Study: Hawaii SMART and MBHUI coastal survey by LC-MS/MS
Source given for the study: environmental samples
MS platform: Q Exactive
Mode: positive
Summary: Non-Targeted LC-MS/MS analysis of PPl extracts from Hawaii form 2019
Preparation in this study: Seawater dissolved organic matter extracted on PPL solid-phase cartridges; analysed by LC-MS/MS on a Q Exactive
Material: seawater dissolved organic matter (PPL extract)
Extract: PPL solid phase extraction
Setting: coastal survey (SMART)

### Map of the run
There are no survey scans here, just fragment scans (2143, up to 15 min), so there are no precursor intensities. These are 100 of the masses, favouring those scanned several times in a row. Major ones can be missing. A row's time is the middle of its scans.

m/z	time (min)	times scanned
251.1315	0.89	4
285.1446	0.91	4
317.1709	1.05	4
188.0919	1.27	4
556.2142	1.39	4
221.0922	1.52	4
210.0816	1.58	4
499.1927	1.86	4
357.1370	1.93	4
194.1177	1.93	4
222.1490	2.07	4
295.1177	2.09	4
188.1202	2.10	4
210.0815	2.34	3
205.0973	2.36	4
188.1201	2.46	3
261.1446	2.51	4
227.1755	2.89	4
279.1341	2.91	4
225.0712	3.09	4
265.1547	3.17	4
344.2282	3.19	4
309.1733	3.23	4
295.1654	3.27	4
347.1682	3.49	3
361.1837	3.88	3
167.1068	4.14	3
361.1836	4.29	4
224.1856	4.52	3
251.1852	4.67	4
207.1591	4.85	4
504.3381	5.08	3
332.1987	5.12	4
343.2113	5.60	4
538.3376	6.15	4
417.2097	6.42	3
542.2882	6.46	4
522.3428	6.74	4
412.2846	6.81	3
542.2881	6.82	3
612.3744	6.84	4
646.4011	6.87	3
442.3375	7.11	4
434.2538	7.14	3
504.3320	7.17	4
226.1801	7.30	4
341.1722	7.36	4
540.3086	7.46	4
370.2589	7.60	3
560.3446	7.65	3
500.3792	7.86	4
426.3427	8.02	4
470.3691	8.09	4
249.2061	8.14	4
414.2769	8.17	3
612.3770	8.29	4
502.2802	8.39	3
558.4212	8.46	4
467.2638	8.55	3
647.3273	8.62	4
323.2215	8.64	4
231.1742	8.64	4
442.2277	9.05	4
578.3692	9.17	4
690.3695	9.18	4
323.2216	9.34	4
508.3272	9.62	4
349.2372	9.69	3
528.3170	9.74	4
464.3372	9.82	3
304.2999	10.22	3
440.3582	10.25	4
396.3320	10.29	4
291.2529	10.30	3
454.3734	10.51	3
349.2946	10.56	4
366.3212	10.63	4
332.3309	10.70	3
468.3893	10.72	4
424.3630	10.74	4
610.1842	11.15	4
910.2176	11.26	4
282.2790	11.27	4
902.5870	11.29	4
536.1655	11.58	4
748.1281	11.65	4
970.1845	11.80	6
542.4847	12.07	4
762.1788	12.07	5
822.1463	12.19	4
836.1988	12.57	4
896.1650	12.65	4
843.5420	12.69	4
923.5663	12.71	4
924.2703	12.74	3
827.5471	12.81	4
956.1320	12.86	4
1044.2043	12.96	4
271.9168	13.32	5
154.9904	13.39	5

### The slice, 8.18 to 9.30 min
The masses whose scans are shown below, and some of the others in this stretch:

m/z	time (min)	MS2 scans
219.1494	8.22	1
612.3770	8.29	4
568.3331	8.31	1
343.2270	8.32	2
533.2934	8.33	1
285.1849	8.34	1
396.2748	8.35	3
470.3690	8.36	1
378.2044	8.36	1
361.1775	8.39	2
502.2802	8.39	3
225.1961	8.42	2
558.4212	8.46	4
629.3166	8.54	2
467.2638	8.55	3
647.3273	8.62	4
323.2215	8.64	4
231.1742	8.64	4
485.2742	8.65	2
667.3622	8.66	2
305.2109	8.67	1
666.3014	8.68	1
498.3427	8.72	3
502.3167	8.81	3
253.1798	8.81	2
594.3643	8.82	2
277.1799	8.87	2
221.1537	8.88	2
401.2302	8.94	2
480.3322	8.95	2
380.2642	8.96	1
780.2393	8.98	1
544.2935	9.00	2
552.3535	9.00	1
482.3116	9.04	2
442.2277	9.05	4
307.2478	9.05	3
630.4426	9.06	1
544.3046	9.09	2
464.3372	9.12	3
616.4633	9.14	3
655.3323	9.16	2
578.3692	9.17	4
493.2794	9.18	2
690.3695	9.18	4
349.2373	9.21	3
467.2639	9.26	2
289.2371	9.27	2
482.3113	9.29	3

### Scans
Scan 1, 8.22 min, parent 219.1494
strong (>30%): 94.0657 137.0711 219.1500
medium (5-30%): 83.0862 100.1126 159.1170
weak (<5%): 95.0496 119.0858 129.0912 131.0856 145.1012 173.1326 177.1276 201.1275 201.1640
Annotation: [M+H]+ of C13H18N2O, probably 1-cyclohexyl-3-phenylurea, O=C(Nc1ccccc1)NC1CCCCC1. Estimated probability 0.77. Likely class: Benzene and substituted derivatives.
Possible structures for C13H18N2O [M+H]+ (probability):
1-cyclohexyl-3-phenylurea, O=C(Nc1ccccc1)NC1CCCCC1 (0.77)
none of these (0.23)
Peak assignments:
83.0862 C6H11+
94.0657 C6H8N+
100.1126 C6H14N+
137.0711 C7H9N2O+ (loss of C6H10)
145.1012 C11H13+ (loss of C2H6N2O)
159.1170 C12H15+ (loss of CH4N2O)
219.1500 C13H19N2O+ (precursor)

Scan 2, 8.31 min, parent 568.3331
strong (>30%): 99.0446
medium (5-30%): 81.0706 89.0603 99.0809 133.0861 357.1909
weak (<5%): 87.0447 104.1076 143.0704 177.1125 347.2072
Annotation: C26H50NO12+; most likely C26H46O12 as [M+NH4]+. No structure assigned. Estimated probability 0.98.
Peak assignments:
81.0706 C6H9+
87.0447 C4H7O2+
89.0603 C4H9O2+
99.0446 C5H7O2+
99.0809 C6H11O+
133.0861 C6H13O3+
177.1125 C8H17O4+

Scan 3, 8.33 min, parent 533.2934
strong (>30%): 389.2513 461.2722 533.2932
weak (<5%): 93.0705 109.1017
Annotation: C24H46NaO11+; most likely C24H46O11 as [M+Na]+. No structure assigned. Estimated probability 0.72.
Peak assignments:
389.2513 C18H38NaO7+
461.2722 C21H42NaO9+ (loss of C3H4O2)
533.2932 C24H46NaO11+ (precursor)

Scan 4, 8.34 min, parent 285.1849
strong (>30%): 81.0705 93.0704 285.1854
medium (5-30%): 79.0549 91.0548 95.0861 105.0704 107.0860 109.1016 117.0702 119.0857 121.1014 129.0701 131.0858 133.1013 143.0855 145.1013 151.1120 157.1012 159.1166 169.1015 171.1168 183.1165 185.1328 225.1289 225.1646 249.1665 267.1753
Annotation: The ion is C19H25O2+. Estimated probability 1.00.
Peak assignments:
79.0549 C6H7+
81.0705 C6H9+
91.0548 C7H7+
93.0704 C7H9+
95.0861 C7H11+
105.0704 C8H9+
107.0860 C8H11+
109.1016 C8H13+
117.0702 C9H9+
119.0857 C9H11+
121.1014 C9H13+
129.0701 C10H9+
131.0858 C10H11+
133.1013 C10H13+
143.0855 C11H11+
145.1013 C11H13+
151.1120 C10H15O+
157.1012 C12H13+
159.1166 C12H15+
169.1015 C13H13+
171.1168 C13H15+
183.1165 C14H15+
185.1328 C14H17+
225.1289 C16H17O+ (loss of C3H8O)
225.1646 C17H21+ (loss of C2H4O2)
267.1753 C19H23O+ (loss of H2O)
285.1854 C19H25O2+ (precursor)

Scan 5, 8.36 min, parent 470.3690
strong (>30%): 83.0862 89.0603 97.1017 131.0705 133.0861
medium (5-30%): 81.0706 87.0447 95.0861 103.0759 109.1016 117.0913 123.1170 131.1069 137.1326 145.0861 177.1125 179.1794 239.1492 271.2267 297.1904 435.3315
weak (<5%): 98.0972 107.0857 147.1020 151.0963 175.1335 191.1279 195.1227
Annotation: C23H52NO8+; most likely C23H48O8 as [M+NH4]+. No structure assigned. Estimated probability 0.82.
Peak assignments:
81.0706 C6H9+
83.0862 C6H11+
87.0447 C4H7O2+
89.0603 C4H9O2+
95.0861 C7H11+
97.1017 C7H13+
103.0759 C5H11O2+
109.1016 C8H13+
117.0913 C6H13O2+
123.1170 C9H15+
131.0705 C6H11O3+
131.1069 C7H15O2+
133.0861 C6H13O3+
137.1326 C10H17+
145.0861 C7H13O3+
151.0963 C6H15O4+
175.1335 C9H19O3+
177.1125 C8H17O4+
179.1794 C13H23+
191.1279 C9H19O4+
239.1492 C10H23O6+
435.3315 C23H47O7+ (loss of H2O + NH3)

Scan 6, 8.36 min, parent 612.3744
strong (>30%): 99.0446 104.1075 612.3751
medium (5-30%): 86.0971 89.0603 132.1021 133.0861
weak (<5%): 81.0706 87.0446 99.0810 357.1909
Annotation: Ion formula probably C32H54NO10+. Estimated probability 0.51.
Peak assignments:
81.0706 C6H9+
86.0971 C5H12N+
89.0603 C4H9O2+
99.0446 C5H7O2+
104.1075 C5H14NO+
132.1021 C6H14NO2+
133.0861 C6H13O3+
357.1909 C18H29O7+
612.3751 C32H54NO10+ (precursor)

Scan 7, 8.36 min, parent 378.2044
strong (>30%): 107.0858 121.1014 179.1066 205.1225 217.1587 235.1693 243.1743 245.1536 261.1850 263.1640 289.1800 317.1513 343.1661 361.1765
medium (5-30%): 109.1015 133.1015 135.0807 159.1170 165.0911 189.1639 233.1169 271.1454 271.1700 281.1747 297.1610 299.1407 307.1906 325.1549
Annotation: Ion formula probably C18H33ClNO5+. Estimated probability 0.76.
Peak assignments:
107.0858 C8H11+
109.1015 C8H13+
121.1014 C9H13+
133.1015 C10H13+
135.0807 C9H11O+
159.1170 C12H15+
165.0911 C10H13O2+
179.1066 C11H15O2+
189.1639 C14H21+
205.1225 C13H17O2+
217.1587 C15H21O+
235.1693 C15H23O2+
243.1743 C17H23O+
245.1536 C16H21O2+
261.1850 C17H25O2+
263.1640 C16H23O3+
281.1747 C16H25O4+
299.1407 C16H24ClO3+
317.1513 C16H26ClO4+ (loss of C2H7NO)

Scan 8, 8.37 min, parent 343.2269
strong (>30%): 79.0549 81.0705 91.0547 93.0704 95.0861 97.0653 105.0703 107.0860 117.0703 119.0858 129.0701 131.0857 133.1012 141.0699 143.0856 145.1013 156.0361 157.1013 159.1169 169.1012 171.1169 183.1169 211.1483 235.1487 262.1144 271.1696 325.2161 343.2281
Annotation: [M+H-H2O]+ of C22H32O4, probably Iloprost, CC#CCC(C)C(O)C=CC1C(O)CC2CC(=CCCCC(=O)O)CC21. Estimated probability 0.77.
Possible structures for C22H32O4 [M+H-H2O]+ (probability):
Iloprost, CC#CCC(C)C(O)C=CC1C(O)CC2CC(=CCCCC(=O)O)CC21 (0.77)
none of these (0.23)
Peak assignments:
79.0549 C6H7+
81.0705 C6H9+ (*C(C)CC#CC)
91.0547 C7H7+
93.0704 C7H9+
95.0861 C7H11+
97.0653 C6H9O+
105.0703 C8H9+
107.0860 C8H11+
117.0703 C9H9+
119.0858 C9H11+
129.0701 C10H9+
131.0857 C10H11+
133.1012 C10H13+
141.0699 C11H9+
143.0856 C11H11+
145.1013 C11H13+
157.1013 C12H13+
159.1169 C12H15+
169.1012 C13H13+
171.1169 C13H15+
183.1169 C14H15+
211.1483 C16H19+
271.1696 C18H23O2+ (loss of C4H8O)
325.2161 C22H29O2+ (loss of H2O)
343.2281 C22H31O3+ (precursor)

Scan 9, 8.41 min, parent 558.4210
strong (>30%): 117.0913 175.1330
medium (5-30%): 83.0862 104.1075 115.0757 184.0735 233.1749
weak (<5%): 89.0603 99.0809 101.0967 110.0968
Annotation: Tentatively PPG (9), CC(O)COC(C)COC(C)COC(C)COC(C)COC(C)COC(C)COC(C)COC(C)CO (C27H56O10, [M+NH4]+). Estimated probability 0.65. Likely class: Organooxygen compounds.
Possible structures for C27H56O10 [M+NH4]+ (probability):
PPG (9), CC(O)COC(C)COC(C)COC(C)COC(C)COC(C)COC(C)COC(C)COC(C)CO (0.65)
none of these (0.35)
Peak assignments:
83.0862 C6H11+
89.0603 C4H9O2+
115.0757 C6H11O2+
117.0913 C6H13O2+
175.1330 C9H19O3+
233.1749 C12H25O4+

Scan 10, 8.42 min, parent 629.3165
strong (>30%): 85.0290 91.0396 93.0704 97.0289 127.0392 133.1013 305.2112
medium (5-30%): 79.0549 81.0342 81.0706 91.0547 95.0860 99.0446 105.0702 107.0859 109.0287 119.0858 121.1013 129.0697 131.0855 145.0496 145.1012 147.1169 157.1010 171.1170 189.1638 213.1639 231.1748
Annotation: Ion formula probably C31H49O13+.
Peak assignments:
79.0549 C6H7+
81.0342 C5H5O+
81.0706 C6H9+
85.0290 C4H5O2+
91.0396 C3H7O3+
91.0547 C7H7+
93.0704 C7H9+
95.0860 C7H11+
97.0289 C5H5O2+
99.0446 C5H7O2+
105.0702 C8H9+
107.0859 C8H11+
109.0287 C6H5O2+
119.0858 C9H11+
121.1013 C9H13+
127.0392 C6H7O3+
129.0697 C10H9+
131.0855 C10H11+
133.1013 C10H13+
145.0496 C6H9O4+
145.1012 C11H13+
147.1169 C11H15+
157.1010 C12H13+
171.1170 C13H15+
189.1638 C14H21+
213.1639 C16H21+
231.1748 C16H23O+
305.2112 C19H29O3+

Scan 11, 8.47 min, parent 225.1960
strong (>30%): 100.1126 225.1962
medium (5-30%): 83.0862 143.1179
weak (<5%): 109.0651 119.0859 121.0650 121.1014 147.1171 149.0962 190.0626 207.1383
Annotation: [M+H]+ of C13H24N2O, probably Dicyclohexylurea, O=C(NC1CCCCC1)NC1CCCCC1. Estimated probability 0.70.
Possible structures for C13H24N2O [M+H]+ (probability):
Dicyclohexylurea, O=C(NC1CCCCC1)NC1CCCCC1 (0.70)
none of these (0.30)
Peak assignments:
83.0862 C6H11+ (*C1CCCCC1)
100.1126 C6H14N+ (*NC1CCCCC1)
121.0650 C8H9O+
143.1179 C7H15N2O+ (*NC(=O)NC1CCCCC1)
225.1962 C13H25N2O+ (precursor)

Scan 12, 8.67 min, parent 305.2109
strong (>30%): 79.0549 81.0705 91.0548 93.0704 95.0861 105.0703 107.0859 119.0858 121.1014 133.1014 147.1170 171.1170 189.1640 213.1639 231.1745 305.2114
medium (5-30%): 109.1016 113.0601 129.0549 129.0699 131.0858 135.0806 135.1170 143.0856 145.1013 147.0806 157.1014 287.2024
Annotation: The ion is C19H29O3+. Estimated probability 0.99.
Peak assignments:
79.0549 C6H7+
81.0705 C6H9+
91.0548 C7H7+
93.0704 C7H9+
95.0861 C7H11+
105.0703 C8H9+
107.0859 C8H11+
109.1016 C8H13+
113.0601 C6H9O2+
119.0858 C9H11+
121.1014 C9H13+
129.0549 C6H9O3+
129.0699 C10H9+
131.0858 C10H11+
133.1014 C10H13+
135.0806 C9H11O+
135.1170 C10H15+
143.0856 C11H11+
145.1013 C11H13+
147.0806 C10H11O+
147.1170 C11H15+
157.1014 C12H13+
171.1170 C13H15+
189.1640 C14H21+
213.1639 C16H21+ (loss of C3H8O3)
231.1745 C16H23O+ (loss of C3H6O2)
305.2114 C19H29O3+ (precursor)

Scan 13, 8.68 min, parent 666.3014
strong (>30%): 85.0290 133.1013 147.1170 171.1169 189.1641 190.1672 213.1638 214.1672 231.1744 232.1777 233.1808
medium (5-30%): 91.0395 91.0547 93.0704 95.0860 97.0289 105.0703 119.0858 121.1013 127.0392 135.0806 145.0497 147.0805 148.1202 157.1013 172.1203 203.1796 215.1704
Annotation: Small ions: 171.1169 C13H15+, 157.1013 C12H13+, 147.1170 C11H15+, 147.0805 C10H11O+, 145.0497 C6H9O4+, 135.0806 C9H11O+, 133.1013 C10H13+, 127.0392 C6H7O3+, 121.1013 C9H13+, 119.0858 C9H11+, 105.0703 C8H9+, 97.0289 C5H5O2+, 95.0860 C7H11+, 93.0704 C7H9+, 91.0547 C7H7+, 91.0395 C3H7O3+, 85.0290 C4H5O2+.

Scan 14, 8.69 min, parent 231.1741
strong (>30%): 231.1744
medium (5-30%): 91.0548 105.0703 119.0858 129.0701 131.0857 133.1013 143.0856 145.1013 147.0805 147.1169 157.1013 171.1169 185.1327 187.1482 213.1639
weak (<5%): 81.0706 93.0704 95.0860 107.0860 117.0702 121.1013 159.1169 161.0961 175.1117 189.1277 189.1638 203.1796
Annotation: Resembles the [M+H-2H2O]+ spectrum of 5-hydroxyculmorin (CC1(C)C(O)CCC2(C)C3C(O)CC2(C)C(O)C31, m/z 219.1743); the precursor differs by +C. That gives C16H23O+. The link is tentative.
Peak assignments:
81.0706 C6H9+
91.0548 C7H7+
93.0704 C7H9+
95.0860 C7H11+
105.0703 C8H9+
107.0860 C8H11+
117.0702 C9H9+
119.0858 C9H11+
121.1013 C9H13+
129.0701 C10H9+
131.0857 C10H11+
133.1013 C10H13+ (loss of C6H10O)
143.0856 C11H11+ (loss of C5H12O)
145.1013 C11H13+ (loss of C5H10O)
147.0805 C10H11O+ (loss of C6H12)
147.1169 C11H15+ (loss of C5H8O)
157.1013 C12H13+ (loss of C4H10O)
159.1169 C12H15+ (loss of C4H8O)
161.0961 C11H13O+ (loss of C5H10)
171.1169 C13H15+ (loss of C3H8O)
175.1117 C12H15O+ (loss of C4H8)
185.1327 C14H17+ (loss of C2H6O)
187.1482 C14H19+ (loss of C2H4O)
189.1277 C13H17O+ (loss of C3H6)
189.1638 C14H21+ (loss of C2H2O)
203.1796 C15H23+ (loss of CO)
213.1639 C16H21+ (loss of H2O)
231.1744 C16H23O+ (precursor)

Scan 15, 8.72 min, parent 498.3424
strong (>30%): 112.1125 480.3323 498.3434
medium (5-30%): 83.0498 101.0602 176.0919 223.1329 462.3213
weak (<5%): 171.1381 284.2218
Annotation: C27H48NO7+; most likely C27H47NO7 as [M+H]+. No structure assigned. Estimated probability 0.74. Likely class: Steroids and steroid derivatives.
Peak assignments:
83.0498 C5H7O+
101.0602 C5H9O2+
112.1125 C7H14N+
176.0919 C7H14NO4+
223.1329 C13H19O3+
462.3213 C27H44NO5+ (loss of 2 H2O)
480.3323 C27H46NO6+ (loss of H2O)
498.3434 C27H48NO7+ (precursor)

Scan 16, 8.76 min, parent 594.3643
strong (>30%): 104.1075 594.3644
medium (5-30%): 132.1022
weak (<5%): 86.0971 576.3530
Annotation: Precursor ion composition C32H52NO9+; no structure assigned.
Peak assignments:
86.0971 C5H12N+
104.1075 C5H14NO+
132.1022 C6H14NO2+
594.3644 C32H52NO9+ (precursor)

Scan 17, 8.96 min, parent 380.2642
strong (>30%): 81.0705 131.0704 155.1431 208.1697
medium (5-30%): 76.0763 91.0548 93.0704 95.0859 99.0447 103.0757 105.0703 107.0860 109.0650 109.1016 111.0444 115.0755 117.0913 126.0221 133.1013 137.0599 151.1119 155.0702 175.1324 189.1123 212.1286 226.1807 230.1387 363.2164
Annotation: The ion is C18H38NO7+. Estimated probability 0.91.
Peak assignments:
81.0705 C6H9+
91.0548 C7H7+
93.0704 C7H9+
95.0859 C7H11+
99.0447 C5H7O2+
103.0757 C5H11O2+
105.0703 C8H9+
107.0860 C8H11+
109.0650 C7H9O+
109.1016 C8H13+
111.0444 C6H7O2+
115.0755 C6H11O2+
117.0913 C6H13O2+
131.0704 C6H11O3+
133.1013 C10H13+
137.0599 C8H9O2+
151.1119 C10H15O+
155.0702 C8H11O3+
155.1431 C10H19O+
175.1324 C9H19O3+
189.1123 C9H17O4+
208.1697 C13H22NO+

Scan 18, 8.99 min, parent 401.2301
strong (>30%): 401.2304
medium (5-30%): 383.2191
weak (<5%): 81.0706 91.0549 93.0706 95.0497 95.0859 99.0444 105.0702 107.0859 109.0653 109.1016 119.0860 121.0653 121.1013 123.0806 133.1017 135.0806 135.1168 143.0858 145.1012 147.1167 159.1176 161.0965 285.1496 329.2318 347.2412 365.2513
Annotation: C22H34NaO5+; most likely C22H34O5 as [M+Na]+. No structure assigned. Estimated probability 0.93.
Peak assignments:
81.0706 C6H9+
91.0549 C7H7+
93.0706 C7H9+
95.0497 C6H7O+
95.0859 C7H11+
99.0444 C5H7O2+
105.0702 C8H9+
107.0859 C8H11+
109.0653 C7H9O+
109.1016 C8H13+
119.0860 C9H11+
121.0653 C8H9O+
121.1013 C9H13+
123.0806 C8H11O+
133.1017 C10H13+
135.0806 C9H11O+
135.1168 C10H15+
143.0858 C11H11+
145.1012 C11H13+
147.1167 C11H15+
159.1176 C12H15+
161.0965 C11H13O+
383.2191 C22H32NaO4+ (loss of H2O)
401.2304 C22H34NaO5+ (precursor)

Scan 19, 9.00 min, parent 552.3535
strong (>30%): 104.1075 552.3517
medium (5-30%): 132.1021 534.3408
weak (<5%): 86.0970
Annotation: The ion is best explained as C30H50NO8+.
Peak assignments:
86.0970 C5H12N+
104.1075 C5H14NO+
132.1021 C6H14NO2+
552.3517 C30H50NO8+ (precursor)

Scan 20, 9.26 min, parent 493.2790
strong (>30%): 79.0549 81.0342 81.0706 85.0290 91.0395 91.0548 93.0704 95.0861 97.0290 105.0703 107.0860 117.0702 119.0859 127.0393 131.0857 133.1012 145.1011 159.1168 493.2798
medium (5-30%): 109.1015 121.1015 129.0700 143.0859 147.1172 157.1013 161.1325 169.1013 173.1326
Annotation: The ion is C27H41O8+. Estimated probability 0.97.
Peak assignments:
79.0549 C6H7+
81.0342 C5H5O+
81.0706 C6H9+
85.0290 C4H5O2+
91.0395 C3H7O3+
91.0548 C7H7+
93.0704 C7H9+
95.0861 C7H11+
97.0290 C5H5O2+
105.0703 C8H9+
107.0860 C8H11+
109.1015 C8H13+
117.0702 C9H9+
119.0859 C9H11+
121.1015 C9H13+
127.0393 C6H7O3+
129.0700 C10H9+
131.0857 C10H11+
133.1012 C10H13+
143.0859 C11H11+
145.1011 C11H13+
147.1172 C11H15+
157.1013 C12H13+
159.1168 C12H15+
161.1325 C12H17+
169.1013 C13H13+
173.1326 C13H17+
493.2798 C27H41O8+ (precursor)

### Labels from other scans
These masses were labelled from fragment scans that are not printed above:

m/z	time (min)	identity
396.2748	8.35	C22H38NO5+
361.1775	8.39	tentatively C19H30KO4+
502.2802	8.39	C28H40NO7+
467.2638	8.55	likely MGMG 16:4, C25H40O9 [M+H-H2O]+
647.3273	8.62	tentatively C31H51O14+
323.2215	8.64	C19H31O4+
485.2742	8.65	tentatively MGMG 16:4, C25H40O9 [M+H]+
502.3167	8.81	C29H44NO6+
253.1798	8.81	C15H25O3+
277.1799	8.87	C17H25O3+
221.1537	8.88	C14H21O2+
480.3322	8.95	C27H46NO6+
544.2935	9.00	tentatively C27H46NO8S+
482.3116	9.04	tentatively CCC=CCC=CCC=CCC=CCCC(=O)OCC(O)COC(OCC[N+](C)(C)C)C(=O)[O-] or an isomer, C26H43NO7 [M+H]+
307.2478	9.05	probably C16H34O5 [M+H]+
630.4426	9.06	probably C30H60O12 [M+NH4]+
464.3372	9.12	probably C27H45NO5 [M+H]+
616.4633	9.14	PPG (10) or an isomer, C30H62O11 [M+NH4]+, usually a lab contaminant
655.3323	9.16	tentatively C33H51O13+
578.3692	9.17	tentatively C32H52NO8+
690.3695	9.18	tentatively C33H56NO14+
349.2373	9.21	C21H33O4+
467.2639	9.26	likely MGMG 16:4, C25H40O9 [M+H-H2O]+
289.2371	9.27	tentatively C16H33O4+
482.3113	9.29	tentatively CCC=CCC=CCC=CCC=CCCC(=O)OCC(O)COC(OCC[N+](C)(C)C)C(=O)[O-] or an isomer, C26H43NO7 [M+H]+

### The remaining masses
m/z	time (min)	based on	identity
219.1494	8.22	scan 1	likely 1-cyclohexyl-3-phenylurea, C13H18N2O [M+H]+
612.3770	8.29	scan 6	tentatively C32H54NO10+
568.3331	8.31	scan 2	probably C26H46O12 [M+NH4]+
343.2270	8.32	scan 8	likely Iloprost, C22H32O4 [M+H-H2O]+
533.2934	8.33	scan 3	probably C24H46O11 [M+Na]+
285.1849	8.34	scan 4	C19H25O2+
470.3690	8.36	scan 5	probably C23H48O8 [M+NH4]+, in a PEG-type series, so probably a contaminant
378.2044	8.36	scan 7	tentatively C18H33ClNO5+
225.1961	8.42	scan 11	likely Dicyclohexylurea, C13H24N2O [M+H]+, usually a lab contaminant
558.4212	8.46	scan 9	tentatively PPG (9), C27H56O10 [M+NH4]+, usually a lab contaminant
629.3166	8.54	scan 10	tentatively C31H49O13+
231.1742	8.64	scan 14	C16H23O+
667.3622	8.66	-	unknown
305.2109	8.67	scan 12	C19H29O3+
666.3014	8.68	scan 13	unknown
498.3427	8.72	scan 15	probably C27H47NO7 [M+H]+
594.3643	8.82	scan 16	C32H52NO9+
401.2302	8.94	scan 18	probably C22H34O5 [M+Na]+
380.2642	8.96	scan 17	C18H38NO7+
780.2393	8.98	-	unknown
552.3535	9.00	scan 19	C30H50NO8+
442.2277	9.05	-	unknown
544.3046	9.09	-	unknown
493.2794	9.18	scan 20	C27H41O8+